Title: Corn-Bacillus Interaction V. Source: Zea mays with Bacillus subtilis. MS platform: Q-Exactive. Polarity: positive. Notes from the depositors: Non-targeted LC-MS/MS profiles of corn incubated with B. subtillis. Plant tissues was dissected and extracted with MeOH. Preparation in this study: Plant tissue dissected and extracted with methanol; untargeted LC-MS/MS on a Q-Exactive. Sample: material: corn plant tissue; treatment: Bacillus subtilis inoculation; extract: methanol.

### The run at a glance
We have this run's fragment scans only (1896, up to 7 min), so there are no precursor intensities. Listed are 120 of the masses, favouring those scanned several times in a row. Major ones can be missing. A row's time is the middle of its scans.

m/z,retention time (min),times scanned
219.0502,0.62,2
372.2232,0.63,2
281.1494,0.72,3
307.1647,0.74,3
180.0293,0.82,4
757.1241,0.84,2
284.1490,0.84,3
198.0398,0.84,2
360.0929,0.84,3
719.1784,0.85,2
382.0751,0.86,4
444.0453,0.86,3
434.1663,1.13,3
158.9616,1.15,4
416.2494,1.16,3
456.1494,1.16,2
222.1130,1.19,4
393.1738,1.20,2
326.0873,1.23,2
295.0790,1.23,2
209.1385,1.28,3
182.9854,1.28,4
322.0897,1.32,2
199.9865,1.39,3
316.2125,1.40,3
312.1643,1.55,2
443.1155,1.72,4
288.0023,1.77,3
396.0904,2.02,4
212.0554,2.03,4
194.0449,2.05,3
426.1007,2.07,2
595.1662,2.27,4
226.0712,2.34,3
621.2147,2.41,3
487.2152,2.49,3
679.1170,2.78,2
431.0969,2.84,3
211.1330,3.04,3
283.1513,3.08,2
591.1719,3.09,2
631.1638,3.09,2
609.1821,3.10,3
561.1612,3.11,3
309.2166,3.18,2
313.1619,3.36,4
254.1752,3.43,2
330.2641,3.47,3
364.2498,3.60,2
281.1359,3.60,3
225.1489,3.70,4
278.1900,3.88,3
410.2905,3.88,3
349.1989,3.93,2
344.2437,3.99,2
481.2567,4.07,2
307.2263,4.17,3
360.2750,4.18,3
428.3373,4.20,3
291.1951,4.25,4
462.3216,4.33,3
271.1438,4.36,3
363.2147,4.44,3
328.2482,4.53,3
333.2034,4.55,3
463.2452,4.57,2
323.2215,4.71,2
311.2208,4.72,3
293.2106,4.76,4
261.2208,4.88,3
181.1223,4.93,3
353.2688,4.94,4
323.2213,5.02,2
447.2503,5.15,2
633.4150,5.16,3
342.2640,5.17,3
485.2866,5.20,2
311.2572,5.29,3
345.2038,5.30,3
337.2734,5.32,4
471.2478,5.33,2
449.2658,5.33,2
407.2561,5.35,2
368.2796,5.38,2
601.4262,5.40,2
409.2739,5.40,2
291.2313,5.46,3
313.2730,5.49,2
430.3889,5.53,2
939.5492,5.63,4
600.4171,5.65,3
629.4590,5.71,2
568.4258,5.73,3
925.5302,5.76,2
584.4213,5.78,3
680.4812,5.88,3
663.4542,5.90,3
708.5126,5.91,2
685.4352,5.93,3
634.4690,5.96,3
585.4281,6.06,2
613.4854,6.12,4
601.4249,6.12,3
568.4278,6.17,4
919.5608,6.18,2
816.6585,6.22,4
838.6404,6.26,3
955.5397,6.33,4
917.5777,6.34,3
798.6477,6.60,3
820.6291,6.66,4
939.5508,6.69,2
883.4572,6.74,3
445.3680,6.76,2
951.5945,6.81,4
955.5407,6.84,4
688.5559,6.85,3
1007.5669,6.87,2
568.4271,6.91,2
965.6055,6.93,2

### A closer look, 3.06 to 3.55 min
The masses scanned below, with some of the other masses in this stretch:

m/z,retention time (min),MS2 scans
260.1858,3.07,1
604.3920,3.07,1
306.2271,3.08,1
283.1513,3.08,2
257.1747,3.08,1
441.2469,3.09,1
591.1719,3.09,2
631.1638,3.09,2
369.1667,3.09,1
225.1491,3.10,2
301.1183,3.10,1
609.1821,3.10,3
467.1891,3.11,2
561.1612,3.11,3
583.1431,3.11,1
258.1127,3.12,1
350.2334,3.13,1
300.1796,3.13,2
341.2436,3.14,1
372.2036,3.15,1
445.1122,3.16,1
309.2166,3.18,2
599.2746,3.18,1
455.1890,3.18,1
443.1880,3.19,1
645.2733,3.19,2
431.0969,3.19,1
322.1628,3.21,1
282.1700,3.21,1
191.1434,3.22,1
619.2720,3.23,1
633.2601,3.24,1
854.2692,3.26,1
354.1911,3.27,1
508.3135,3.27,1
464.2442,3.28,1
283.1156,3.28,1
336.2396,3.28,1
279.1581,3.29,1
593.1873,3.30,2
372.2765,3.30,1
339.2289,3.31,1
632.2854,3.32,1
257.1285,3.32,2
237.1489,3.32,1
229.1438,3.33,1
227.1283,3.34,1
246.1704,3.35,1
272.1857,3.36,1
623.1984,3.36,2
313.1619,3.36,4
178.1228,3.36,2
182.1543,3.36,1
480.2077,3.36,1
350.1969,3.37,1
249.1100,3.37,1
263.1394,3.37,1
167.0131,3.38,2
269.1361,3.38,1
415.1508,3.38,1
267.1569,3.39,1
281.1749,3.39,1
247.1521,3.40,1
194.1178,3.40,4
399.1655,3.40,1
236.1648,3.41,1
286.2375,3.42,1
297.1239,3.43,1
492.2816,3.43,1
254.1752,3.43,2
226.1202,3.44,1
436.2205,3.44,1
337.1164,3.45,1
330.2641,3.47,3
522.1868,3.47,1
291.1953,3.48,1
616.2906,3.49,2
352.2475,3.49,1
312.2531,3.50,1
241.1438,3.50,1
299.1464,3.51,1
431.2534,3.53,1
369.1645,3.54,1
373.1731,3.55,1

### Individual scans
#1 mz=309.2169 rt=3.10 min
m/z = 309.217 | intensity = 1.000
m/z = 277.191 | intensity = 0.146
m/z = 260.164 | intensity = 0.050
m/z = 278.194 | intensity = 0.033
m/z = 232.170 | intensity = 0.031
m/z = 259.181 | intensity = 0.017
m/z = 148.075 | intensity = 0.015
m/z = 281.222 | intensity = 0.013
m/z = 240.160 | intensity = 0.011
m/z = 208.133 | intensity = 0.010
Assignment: Best ion formula, uncertain: C17H29N2O3+. This scan alone may not settle the call.
Assigned peaks:
- 148.075 C9H10NO+
- 208.133 C12H18NO2+
- 232.170 C15H22NO+ loss of C2H7NO2
- 240.160 C13H22NO3+ loss of C4H7N
- 259.181 C16H23N2O+
- 260.164 C16H22NO2+
- 277.191 C16H25N2O2+ loss of CH4O
- 281.222 C16H29N2O2+ loss of CO
- 309.217 precursor

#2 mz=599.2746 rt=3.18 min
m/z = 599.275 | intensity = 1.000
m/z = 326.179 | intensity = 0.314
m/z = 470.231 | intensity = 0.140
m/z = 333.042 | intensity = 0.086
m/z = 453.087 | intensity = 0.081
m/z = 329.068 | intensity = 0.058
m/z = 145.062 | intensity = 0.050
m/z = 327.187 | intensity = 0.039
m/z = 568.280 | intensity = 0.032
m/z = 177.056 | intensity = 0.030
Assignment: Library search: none. No confident formula. Precursor loses C5H7NO3 to 470.231.

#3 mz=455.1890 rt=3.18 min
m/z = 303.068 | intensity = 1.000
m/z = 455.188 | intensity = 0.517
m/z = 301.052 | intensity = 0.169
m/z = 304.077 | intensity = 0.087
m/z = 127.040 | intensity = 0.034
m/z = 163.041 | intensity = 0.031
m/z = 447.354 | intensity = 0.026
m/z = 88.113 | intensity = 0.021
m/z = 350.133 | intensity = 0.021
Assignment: Ion C20H32NaO10+, likely [M+Na]+ of C20H32O10; structure open.
Assigned peaks:
- 301.052 C10H14NaO9+
- 303.068 C10H16NaO9+
- 455.188 precursor

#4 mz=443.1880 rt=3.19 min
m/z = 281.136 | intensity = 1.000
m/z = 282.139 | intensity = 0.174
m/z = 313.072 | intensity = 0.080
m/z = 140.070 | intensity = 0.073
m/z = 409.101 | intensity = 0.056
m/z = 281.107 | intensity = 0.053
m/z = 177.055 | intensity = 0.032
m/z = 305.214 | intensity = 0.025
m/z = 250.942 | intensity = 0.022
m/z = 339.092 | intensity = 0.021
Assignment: Ion C19H32NaO10+, likely [M+Na]+ of C19H32O10; structure open. This scan alone may not settle the call.
Assigned peaks:
- 281.136 C13H22NaO5+

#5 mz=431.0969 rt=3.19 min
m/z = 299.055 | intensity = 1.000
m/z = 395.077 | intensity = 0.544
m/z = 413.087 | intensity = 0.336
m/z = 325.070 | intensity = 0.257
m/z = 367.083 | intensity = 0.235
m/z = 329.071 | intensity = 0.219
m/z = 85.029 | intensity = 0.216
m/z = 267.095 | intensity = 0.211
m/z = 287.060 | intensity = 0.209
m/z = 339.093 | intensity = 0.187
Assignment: The ion is C21H19O10+. May be an in-source fragment.
Assigned peaks:
- 85.029 C4H5O2+
- 299.055 C16H11O6+
- 325.070 C18H13O6+
- 367.083 C20H15O7+ loss of CH2O2 + H2O
- 395.077 C21H15O8+ loss of 2 H2O
- 413.087 C21H17O9+ loss of H2O

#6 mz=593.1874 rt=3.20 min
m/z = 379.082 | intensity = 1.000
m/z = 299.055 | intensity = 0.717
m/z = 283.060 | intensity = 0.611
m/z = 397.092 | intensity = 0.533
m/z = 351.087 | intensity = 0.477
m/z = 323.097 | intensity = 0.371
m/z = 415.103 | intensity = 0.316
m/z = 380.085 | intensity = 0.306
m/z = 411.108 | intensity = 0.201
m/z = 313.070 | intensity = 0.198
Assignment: Ion C28H33O14+, likely [M+H]+ of C28H32O14; structure open.
Assigned peaks:
- 283.060 C16H11O5+
- 299.055 C16H11O6+
- 313.070 C17H13O6+
- 323.097 C12H19O10+
- 351.087 C20H15O6+
- 397.092 C21H17O8+
- 411.108 C22H19O8+
- 415.103 C21H19O9+

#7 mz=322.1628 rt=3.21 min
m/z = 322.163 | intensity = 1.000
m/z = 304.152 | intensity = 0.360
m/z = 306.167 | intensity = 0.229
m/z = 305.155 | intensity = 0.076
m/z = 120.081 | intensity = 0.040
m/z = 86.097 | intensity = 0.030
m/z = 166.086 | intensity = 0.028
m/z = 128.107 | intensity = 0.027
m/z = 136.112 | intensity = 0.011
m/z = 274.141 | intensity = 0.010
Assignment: Best ion formula, uncertain: C15H25NNaO5+.
Assigned peaks:
- 86.097 C5H12N+
- 120.081 C8H10N+
- 128.107 C7H14NO+
- 166.086 C9H12NO2+
- 304.152 C15H23NNaO4+ loss of H2O
- 322.163 precursor

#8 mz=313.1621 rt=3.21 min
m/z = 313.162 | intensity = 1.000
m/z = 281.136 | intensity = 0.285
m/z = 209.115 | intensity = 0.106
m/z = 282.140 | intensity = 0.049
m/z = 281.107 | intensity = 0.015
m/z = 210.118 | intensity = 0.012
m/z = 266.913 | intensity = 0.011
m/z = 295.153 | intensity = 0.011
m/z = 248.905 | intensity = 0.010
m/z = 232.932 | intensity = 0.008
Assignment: Ion C14H26NaO6+, likely [M+Na]+ of C14H26O6; structure open.
Assigned peaks:
- 209.115 C10H18NaO3+
- 281.136 C13H22NaO5+ loss of CH4O
- 313.162 precursor

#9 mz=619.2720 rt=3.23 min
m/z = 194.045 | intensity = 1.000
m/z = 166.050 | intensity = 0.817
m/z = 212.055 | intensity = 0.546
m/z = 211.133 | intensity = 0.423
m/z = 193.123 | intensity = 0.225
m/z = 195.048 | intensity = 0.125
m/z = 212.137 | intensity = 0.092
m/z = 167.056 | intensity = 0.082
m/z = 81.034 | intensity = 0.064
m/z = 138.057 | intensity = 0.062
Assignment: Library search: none. No confident formula. Low-mass fragments fit 81.034 C5H5O+.

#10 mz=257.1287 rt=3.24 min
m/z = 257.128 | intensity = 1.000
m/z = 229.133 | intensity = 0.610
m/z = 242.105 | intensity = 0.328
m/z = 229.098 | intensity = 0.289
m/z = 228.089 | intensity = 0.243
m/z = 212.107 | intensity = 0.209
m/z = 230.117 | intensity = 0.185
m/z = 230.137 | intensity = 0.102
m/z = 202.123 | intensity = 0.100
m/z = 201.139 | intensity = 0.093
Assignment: The ion is C15H17N2O2+.
Assigned peaks:
- 201.139 C13H17N2+ loss of C2O2
- 202.123 C13H16NO+ loss of C2HNO
- 212.107 C14H14NO+ loss of CH3NO
- 228.089 C13H12N2O2+•
- 229.098 C13H13N2O2+ loss of C2H4
- 229.133 C14H17N2O+ loss of CO
- 230.117 C14H16NO2+ loss of HCN
- 242.105 C14H14N2O2+•
- 257.128 precursor

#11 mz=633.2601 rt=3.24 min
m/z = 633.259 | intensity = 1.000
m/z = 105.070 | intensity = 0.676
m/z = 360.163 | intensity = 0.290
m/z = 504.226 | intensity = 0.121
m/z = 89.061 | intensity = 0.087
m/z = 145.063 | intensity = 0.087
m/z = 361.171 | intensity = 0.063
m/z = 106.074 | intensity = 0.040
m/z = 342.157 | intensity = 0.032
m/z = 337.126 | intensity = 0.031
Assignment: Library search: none. No confident formula. Low-mass fragments fit 105.070 C8H9+, 89.061 C4H9O2+.

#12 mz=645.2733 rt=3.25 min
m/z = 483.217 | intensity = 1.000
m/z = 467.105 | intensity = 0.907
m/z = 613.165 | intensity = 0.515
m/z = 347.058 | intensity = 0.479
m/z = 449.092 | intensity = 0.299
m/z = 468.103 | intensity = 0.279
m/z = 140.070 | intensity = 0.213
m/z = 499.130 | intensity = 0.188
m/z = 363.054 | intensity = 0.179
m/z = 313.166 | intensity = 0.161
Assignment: Ion C28H46NaO15+, likely [M+Na]+ of C28H46O15; structure open. Another ion of the same compound would help confirm this.
Assigned peaks:
- 313.166 C16H25O6+
- 347.058 C11H16NaO11+
- 467.105 C17H23O15+
- 483.217 C22H36NaO10+

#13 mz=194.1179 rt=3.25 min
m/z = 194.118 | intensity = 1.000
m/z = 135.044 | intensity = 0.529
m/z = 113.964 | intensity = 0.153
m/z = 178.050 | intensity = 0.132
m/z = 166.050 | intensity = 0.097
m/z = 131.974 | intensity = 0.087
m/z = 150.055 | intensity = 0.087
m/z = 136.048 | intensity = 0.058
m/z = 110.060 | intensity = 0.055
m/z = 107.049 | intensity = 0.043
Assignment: Ion C11H16NO2+, likely [M+H]+ of C11H15NO2; structure open.
Assigned peaks:
- 107.049 C7H7O+ loss of C4H9NO
- 110.060 C6H8NO+ loss of C5H8O
- 135.044 C8H7O2+ loss of C3H9N
- 150.055 C8H8NO2+ loss of C3H8
- 194.118 precursor

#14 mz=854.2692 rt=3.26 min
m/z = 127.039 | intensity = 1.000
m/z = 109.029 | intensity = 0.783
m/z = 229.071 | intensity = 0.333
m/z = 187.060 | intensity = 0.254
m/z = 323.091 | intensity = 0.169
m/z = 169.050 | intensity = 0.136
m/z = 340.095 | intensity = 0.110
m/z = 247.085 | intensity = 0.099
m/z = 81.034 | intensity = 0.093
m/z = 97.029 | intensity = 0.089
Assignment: Best ion formula, uncertain: C38H48NO21+.
Assigned peaks:
- 81.034 C5H5O+
- 97.029 C5H5O2+
- 109.029 C6H5O2+
- 127.039 C6H7O3+
- 169.050 C8H9O4+
- 187.060 C8H11O5+
- 229.071 C10H13O6+
- 323.091 C19H15O5+

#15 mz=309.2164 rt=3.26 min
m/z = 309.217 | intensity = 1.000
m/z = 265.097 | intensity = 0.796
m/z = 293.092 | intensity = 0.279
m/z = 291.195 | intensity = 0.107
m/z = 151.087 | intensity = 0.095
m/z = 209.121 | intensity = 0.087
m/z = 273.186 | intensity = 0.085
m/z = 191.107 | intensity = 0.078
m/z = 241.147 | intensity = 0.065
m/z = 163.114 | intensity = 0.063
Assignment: Best ion formula, uncertain: C17H29N2O3+. This scan alone may not settle the call. Some main peaks are unassigned, so the spectrum may be mixed.

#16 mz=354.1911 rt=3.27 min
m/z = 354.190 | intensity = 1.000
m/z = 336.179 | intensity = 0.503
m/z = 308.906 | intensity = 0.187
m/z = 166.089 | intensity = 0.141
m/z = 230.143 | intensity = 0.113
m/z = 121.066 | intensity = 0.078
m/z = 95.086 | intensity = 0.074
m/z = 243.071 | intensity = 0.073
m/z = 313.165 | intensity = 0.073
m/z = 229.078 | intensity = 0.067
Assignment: Best ion formula, uncertain: C18H28NO6+. Another ion of the same compound would help confirm this.
Assigned peaks:
- 95.086 C7H11+
- 121.066 C8H9O+
- 313.165 C16H25O6+ loss of C2H3N
- 336.179 C18H26NO5+ loss of H2O
- 354.190 precursor

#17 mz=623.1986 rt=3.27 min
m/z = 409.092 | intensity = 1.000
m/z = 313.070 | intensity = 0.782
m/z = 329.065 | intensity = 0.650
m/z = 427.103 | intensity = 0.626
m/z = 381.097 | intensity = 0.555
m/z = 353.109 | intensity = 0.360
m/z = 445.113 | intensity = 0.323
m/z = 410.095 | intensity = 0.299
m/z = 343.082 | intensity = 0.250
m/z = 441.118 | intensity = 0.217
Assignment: Ion C29H35O15+, likely [M+H]+ of C29H34O15; structure open.
Assigned peaks:
- 313.070 C17H13O6+
- 329.065 C17H13O7+
- 343.082 C18H15O7+
- 353.109 C13H21O11+
- 381.097 C21H17O7+
- 427.103 C22H19O9+
- 441.118 C23H21O9+
- 445.113 C22H21O10+

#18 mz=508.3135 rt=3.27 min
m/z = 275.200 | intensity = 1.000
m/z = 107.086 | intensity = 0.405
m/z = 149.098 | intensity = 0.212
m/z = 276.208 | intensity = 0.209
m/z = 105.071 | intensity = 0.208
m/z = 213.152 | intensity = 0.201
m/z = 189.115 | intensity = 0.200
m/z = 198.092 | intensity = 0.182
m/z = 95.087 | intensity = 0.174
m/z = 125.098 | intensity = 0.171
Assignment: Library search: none. No confident formula. Low-mass fragments fit 107.086 C8H11+, 105.071 C8H9+, 95.087 C7H11+.

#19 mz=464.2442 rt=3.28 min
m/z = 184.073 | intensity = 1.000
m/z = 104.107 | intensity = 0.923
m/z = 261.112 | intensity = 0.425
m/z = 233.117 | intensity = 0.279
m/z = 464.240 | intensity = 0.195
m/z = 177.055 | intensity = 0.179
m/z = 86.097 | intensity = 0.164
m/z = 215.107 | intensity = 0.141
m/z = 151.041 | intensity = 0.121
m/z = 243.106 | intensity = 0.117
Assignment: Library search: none. Candidate ion formulas, none certain: C23H39NNaO5S+ 0.20. Low-mass fragments fit 104.107 C5H14NO+, 86.097 C5H12N+. Often a marker: 104.107 (choline); isomers are possible.

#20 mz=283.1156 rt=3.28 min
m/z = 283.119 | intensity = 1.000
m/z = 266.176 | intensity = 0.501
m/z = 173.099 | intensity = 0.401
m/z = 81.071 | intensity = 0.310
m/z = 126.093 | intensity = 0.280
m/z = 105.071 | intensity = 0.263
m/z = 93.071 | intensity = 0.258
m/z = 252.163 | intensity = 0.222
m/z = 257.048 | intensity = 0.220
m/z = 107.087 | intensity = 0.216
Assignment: Best ion formula, uncertain: C12H20NaO6+.

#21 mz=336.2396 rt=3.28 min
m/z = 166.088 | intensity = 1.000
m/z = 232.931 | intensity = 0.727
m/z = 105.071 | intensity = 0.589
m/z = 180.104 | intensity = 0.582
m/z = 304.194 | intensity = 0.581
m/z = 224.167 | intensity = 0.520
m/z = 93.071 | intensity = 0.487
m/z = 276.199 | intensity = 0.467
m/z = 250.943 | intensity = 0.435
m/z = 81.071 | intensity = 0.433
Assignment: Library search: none. No confident formula. Low-mass fragments fit 105.071 C8H9+, 93.071 C7H9+, 81.071 C6H9+.

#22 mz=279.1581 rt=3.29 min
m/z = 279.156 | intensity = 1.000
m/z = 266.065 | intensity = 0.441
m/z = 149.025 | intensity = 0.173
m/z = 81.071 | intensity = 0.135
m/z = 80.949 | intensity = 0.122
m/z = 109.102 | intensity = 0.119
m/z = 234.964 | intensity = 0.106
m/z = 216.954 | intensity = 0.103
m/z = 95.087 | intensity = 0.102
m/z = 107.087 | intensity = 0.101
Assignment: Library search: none. No confident formula. Low-mass fragments fit 107.087 C8H11+, 95.087 C7H11+, 81.071 C6H9+.

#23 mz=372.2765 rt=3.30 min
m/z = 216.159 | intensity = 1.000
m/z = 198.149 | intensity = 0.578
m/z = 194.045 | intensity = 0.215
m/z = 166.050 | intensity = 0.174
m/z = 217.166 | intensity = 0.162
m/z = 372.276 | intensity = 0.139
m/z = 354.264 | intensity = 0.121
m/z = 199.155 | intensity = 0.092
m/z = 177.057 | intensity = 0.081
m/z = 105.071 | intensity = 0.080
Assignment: Best ion formula, uncertain: C20H38NO5+. The call may need more than this one scan.
Assigned peaks:
- 105.071 C8H9+
- 166.050 C8H8NO3+
- 198.149 C11H20NO2+
- 216.159 C11H22NO3+
- 354.264 C20H36NO4+ loss of H2O
- 372.276 precursor

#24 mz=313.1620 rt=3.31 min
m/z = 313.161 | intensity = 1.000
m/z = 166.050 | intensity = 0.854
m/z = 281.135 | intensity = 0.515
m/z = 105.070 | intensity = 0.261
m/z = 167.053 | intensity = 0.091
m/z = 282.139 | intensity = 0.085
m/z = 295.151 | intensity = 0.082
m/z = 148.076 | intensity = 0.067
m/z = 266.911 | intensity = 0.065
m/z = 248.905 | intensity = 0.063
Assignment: Best ion formula, uncertain: C14H26NaO6+. This scan alone may not settle the call.

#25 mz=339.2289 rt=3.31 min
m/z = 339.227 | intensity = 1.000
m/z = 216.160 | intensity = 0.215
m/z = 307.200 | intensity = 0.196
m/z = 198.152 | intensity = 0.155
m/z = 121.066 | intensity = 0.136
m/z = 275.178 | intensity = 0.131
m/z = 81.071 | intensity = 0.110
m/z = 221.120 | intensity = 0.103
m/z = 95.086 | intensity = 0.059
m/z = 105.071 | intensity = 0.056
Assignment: Best ion formula, uncertain: C21H32NaO2+. Another ion of the same compound would help confirm this.

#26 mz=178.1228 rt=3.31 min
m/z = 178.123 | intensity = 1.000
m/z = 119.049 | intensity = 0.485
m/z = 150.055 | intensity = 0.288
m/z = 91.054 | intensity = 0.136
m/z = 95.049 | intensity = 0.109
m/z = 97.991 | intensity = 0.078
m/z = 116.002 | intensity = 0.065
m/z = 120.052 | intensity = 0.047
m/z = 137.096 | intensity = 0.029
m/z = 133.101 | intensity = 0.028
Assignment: The ion is C11H16NO+.
Assigned peaks:
- 91.054 C7H7+ loss of C4H9NO
- 95.049 C6H7O+ loss of C5H9N
- 119.049 C8H7O+ loss of C3H9N
- 133.101 C10H13+ loss of CH3NO
- 137.096 C9H13O+ loss of C2H3N
- 178.123 precursor

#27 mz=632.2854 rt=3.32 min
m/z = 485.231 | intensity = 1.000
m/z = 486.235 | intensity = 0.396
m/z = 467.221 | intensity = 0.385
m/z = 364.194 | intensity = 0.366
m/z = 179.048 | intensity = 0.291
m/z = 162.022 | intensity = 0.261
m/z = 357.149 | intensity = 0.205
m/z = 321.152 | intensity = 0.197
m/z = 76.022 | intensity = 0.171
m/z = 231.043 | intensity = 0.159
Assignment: Ion C28H46N3O11S+, likely [M+H]+ of C28H45N3O11S; structure open. This scan alone may not settle the call.
Assigned peaks:
- 76.022 C2H6NS+
- 162.022 C5H8NO3S+
- 321.152 C18H25O3S+

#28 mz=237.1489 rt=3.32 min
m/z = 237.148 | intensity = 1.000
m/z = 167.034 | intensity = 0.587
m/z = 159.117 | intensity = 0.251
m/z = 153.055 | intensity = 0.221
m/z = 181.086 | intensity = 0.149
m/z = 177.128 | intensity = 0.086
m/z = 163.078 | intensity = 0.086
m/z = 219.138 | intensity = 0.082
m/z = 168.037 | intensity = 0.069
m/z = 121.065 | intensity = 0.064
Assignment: Ion C14H21O3+, likely [M+H]+ of C14H20O3; structure open. This scan alone may not settle the call.
Assigned peaks:
- 121.065 C8H9O+
- 153.055 C8H9O3+ loss of C6H12
- 159.117 C12H15+ loss of C2H6O3
- 177.128 C12H17O+ loss of C2H4O2
- 181.086 C10H13O3+ loss of C4H8
- 219.138 C14H19O2+ loss of H2O
- 237.148 precursor

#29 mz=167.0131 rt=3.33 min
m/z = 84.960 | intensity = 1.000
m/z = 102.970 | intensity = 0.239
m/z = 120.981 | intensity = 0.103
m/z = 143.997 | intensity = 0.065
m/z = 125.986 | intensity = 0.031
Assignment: Likely inorganic or metal-containing ion.

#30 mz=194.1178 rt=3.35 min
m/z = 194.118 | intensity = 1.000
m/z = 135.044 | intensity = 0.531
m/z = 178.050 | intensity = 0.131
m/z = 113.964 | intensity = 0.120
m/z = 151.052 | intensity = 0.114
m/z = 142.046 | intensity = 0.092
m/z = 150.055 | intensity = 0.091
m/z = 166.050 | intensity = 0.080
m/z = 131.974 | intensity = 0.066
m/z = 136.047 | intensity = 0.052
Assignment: Ion C11H16NO2+, likely [M+H]+ of C11H15NO2; structure open.
Assigned peaks:
- 135.044 C8H7O2+ loss of C3H9N
- 150.055 C8H8NO2+ loss of C3H8
- 194.118 precursor

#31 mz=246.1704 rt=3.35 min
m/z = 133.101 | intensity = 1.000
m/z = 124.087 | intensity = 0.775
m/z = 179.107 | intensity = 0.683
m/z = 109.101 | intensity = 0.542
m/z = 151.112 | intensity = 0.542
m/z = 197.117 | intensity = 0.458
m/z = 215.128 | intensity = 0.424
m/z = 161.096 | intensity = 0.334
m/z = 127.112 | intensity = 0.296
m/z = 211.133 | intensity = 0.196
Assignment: Ion C12H24NO4+, likely [M+NH4]+ of C12H20O4; structure open.
Assigned peaks:
- 109.101 C8H13+
- 127.112 C8H15O+
- 133.101 C10H13+
- 151.112 C10H15O+
- 161.096 C11H13O+
- 179.107 C11H15O2+
- 197.117 C11H17O3+
- 211.133 C12H19O3+ loss of H2O + NH3
- 215.128 C11H19O4+ loss of CH5N

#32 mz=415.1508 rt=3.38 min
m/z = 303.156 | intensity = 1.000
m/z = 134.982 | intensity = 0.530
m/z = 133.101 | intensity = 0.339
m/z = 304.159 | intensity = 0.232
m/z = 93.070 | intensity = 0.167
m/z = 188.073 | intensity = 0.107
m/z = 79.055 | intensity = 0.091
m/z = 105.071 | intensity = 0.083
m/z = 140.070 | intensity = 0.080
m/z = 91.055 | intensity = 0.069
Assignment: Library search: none. No confident formula. Low-mass fragments fit 133.101 C10H13+, 105.071 C8H9+, 93.070 C7H9+, 91.055 C7H7+, 79.055 C6H7+.

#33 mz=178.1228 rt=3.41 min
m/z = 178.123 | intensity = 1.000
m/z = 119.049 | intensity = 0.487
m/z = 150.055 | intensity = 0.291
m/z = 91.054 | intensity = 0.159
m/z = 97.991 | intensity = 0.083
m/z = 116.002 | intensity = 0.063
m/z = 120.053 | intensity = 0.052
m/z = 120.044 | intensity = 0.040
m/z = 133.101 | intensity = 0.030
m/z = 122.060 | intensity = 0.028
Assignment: The ion is C11H16NO+.
Assigned peaks:
- 91.054 C7H7+ loss of C4H9NO
- 119.049 C8H7O+ loss of C3H9N
- 120.044 C7H6NO+ loss of C4H10
- 122.060 C7H8NO+ loss of C4H8
- 133.101 C10H13+ loss of CH3NO
- 178.123 precursor

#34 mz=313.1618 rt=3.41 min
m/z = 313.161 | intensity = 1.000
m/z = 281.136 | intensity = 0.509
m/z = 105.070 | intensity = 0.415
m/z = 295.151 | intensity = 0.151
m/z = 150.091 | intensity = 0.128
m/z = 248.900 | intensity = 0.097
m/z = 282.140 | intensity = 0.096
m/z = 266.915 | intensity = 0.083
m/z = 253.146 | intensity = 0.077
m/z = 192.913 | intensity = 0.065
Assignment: Ion C14H26NaO6+, likely [M+Na]+ of C14H26O6; structure open. This scan alone may not settle the call.
Assigned peaks:
- 105.070 C8H9+
- 281.136 C13H22NaO5+ loss of CH4O
- 295.151 C14H24NaO5+ loss of H2O
- 313.161 precursor

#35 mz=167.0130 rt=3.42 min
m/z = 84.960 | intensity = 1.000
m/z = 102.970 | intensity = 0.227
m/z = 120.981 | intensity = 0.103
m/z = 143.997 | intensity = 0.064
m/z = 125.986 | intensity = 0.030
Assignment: Likely inorganic or metal-containing ion.

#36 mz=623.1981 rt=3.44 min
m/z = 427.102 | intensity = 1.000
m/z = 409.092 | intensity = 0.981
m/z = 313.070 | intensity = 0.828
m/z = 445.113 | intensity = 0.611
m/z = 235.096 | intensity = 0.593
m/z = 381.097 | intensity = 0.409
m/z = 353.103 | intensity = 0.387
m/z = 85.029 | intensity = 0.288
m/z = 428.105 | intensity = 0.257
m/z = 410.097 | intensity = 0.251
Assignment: Ion C29H35O15+, likely [M+H]+ of C29H34O15; structure open.
Assigned peaks:
- 85.029 C4H5O2+
- 235.096 C13H15O4+
- 313.070 C17H13O6+
- 353.103 C20H17O6+
- 381.097 C21H17O7+
- 427.102 C22H19O9+
- 445.113 C22H21O10+

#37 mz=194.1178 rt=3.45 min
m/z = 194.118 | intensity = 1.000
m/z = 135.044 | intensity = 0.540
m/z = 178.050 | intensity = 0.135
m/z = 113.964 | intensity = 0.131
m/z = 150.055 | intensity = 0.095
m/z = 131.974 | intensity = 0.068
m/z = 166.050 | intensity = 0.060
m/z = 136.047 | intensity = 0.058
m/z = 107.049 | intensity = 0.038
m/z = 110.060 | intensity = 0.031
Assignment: Ion C11H16NO2+, likely [M+H]+ of C11H15NO2; structure open.
Assigned peaks:
- 107.049 C7H7O+ loss of C4H9NO
- 110.060 C6H8NO+ loss of C5H8O
- 135.044 C8H7O2+ loss of C3H9N
- 150.055 C8H8NO2+ loss of C3H8
- 194.118 precursor

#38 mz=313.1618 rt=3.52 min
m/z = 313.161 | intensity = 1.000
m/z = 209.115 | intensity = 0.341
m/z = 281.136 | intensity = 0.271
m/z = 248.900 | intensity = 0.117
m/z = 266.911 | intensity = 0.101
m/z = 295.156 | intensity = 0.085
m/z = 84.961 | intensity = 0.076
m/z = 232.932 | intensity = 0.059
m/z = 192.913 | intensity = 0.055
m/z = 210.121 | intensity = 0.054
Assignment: Ion C14H26NaO6+, likely [M+Na]+ of C14H26O6; structure open.
Assigned peaks:
- 209.115 C10H18NaO3+
- 281.136 C13H22NaO5+ loss of CH4O
- 313.161 precursor

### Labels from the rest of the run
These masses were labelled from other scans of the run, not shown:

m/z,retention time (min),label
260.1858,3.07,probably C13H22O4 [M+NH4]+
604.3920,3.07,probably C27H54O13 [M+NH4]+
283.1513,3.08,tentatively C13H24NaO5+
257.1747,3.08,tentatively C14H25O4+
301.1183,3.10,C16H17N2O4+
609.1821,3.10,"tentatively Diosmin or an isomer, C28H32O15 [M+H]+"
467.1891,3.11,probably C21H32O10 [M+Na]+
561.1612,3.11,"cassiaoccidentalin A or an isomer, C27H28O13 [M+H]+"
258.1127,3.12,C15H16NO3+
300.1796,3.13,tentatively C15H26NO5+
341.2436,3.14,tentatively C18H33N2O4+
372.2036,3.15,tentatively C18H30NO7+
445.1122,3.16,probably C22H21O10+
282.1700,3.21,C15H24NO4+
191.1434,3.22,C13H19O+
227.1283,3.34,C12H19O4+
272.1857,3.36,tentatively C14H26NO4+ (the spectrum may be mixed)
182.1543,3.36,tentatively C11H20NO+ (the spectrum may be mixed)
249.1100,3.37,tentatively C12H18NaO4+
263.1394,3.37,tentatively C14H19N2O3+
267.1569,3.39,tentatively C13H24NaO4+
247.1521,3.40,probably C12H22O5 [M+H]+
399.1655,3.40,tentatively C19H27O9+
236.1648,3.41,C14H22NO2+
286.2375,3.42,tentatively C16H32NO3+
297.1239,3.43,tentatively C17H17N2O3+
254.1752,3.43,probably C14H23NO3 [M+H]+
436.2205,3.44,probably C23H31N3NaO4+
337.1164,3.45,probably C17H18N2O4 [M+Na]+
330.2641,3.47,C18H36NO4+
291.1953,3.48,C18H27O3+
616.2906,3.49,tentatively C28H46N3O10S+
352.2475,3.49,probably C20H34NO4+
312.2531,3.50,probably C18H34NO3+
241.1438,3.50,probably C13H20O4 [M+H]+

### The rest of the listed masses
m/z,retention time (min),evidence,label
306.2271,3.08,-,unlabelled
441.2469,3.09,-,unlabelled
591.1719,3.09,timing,probably [M+H-H2O]+ of the molecule that gives 609.1821 (tentatively Diosmin or an isomer)
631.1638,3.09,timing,probably [M+Na]+ of the molecule that gives 609.1821 (tentatively Diosmin or an isomer)
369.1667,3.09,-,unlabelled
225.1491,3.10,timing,probably [M+H-H2O]+ of the molecule that gives 260.1858 (C13H22O4)
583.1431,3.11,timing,probably [M+Na]+ of the molecule that gives 561.1612 (cassiaoccidentalin A or an isomer)
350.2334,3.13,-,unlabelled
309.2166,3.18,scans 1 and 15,tentatively C17H29N2O3+
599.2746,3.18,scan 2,unlabelled
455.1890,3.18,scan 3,probably C20H32O10 [M+Na]+
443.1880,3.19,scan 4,probably C19H32O10 [M+Na]+
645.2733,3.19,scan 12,probably C28H46O15 [M+Na]+
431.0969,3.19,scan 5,C21H19O10+
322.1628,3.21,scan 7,tentatively C15H25NNaO5+
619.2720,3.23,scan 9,unlabelled
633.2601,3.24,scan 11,unlabelled
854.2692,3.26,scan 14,tentatively C38H48NO21+
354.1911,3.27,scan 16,tentatively C18H28NO6+
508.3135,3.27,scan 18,unlabelled
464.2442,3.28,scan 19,unlabelled
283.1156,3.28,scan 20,tentatively C12H20NaO6+
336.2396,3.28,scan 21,unlabelled
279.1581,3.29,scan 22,unlabelled
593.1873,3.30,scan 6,probably C28H32O14 [M+H]+
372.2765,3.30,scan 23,tentatively C20H38NO5+
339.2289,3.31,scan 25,tentatively C21H32NaO2+
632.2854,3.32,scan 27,probably C28H45N3O11S [M+H]+
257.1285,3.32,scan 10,C15H17N2O2+
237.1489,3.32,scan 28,probably C14H20O3 [M+H]+
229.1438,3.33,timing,probably [M+H]+ of the molecule that gives 246.1704 (C12H20O4)
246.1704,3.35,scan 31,probably C12H20O4 [M+NH4]+
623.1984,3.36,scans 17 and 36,probably C29H34O15 [M+H]+
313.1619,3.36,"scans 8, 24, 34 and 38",probably C14H26O6 [M+Na]+
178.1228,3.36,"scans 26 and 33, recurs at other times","C11H16NO+ (perhaps background, or a peak's tail)"
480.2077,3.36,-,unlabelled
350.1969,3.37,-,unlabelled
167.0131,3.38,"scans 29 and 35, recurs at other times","probably an inorganic or metal-containing ion (perhaps background, or a peak's tail)"
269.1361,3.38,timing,probably [M+Na]+ of the molecule that gives 247.1521 (C12H22O5)
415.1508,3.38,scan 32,unlabelled
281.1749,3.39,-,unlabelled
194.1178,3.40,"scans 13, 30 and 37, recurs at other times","probably C11H15NO2 [M+H]+ (perhaps background, or a peak's tail)"
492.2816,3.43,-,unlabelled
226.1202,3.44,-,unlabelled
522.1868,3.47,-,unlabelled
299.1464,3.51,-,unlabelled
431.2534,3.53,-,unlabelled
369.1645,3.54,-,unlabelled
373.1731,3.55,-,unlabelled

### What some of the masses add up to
- At 3.07 min, 2 masses probably come from one molecule, C13H22O4: 260.1858 [M+NH4]+ and 225.1491 [M+H-H2O]+.
- At 3.10 min, 3 masses probably come from one molecule, tentatively Diosmin or an isomer (C28H32O15): 609.1821 [M+H]+, 631.1638 [M+Na]+ and 591.1719 [M+H-H2O]+.
- At 3.11 min, 2 masses probably come from one molecule, cassiaoccidentalin A or an isomer (C27H28O13): 561.1612 [M+H]+ and 583.1431 [M+Na]+.
- At 3.35 min, 2 masses probably come from one molecule, C12H20O4: 246.1704 [M+NH4]+ and 229.1438 [M+H]+.
- At 3.40 min, 2 masses probably come from one molecule, C12H22O5: 247.1521 [M+H]+ and 269.1361 [M+Na]+.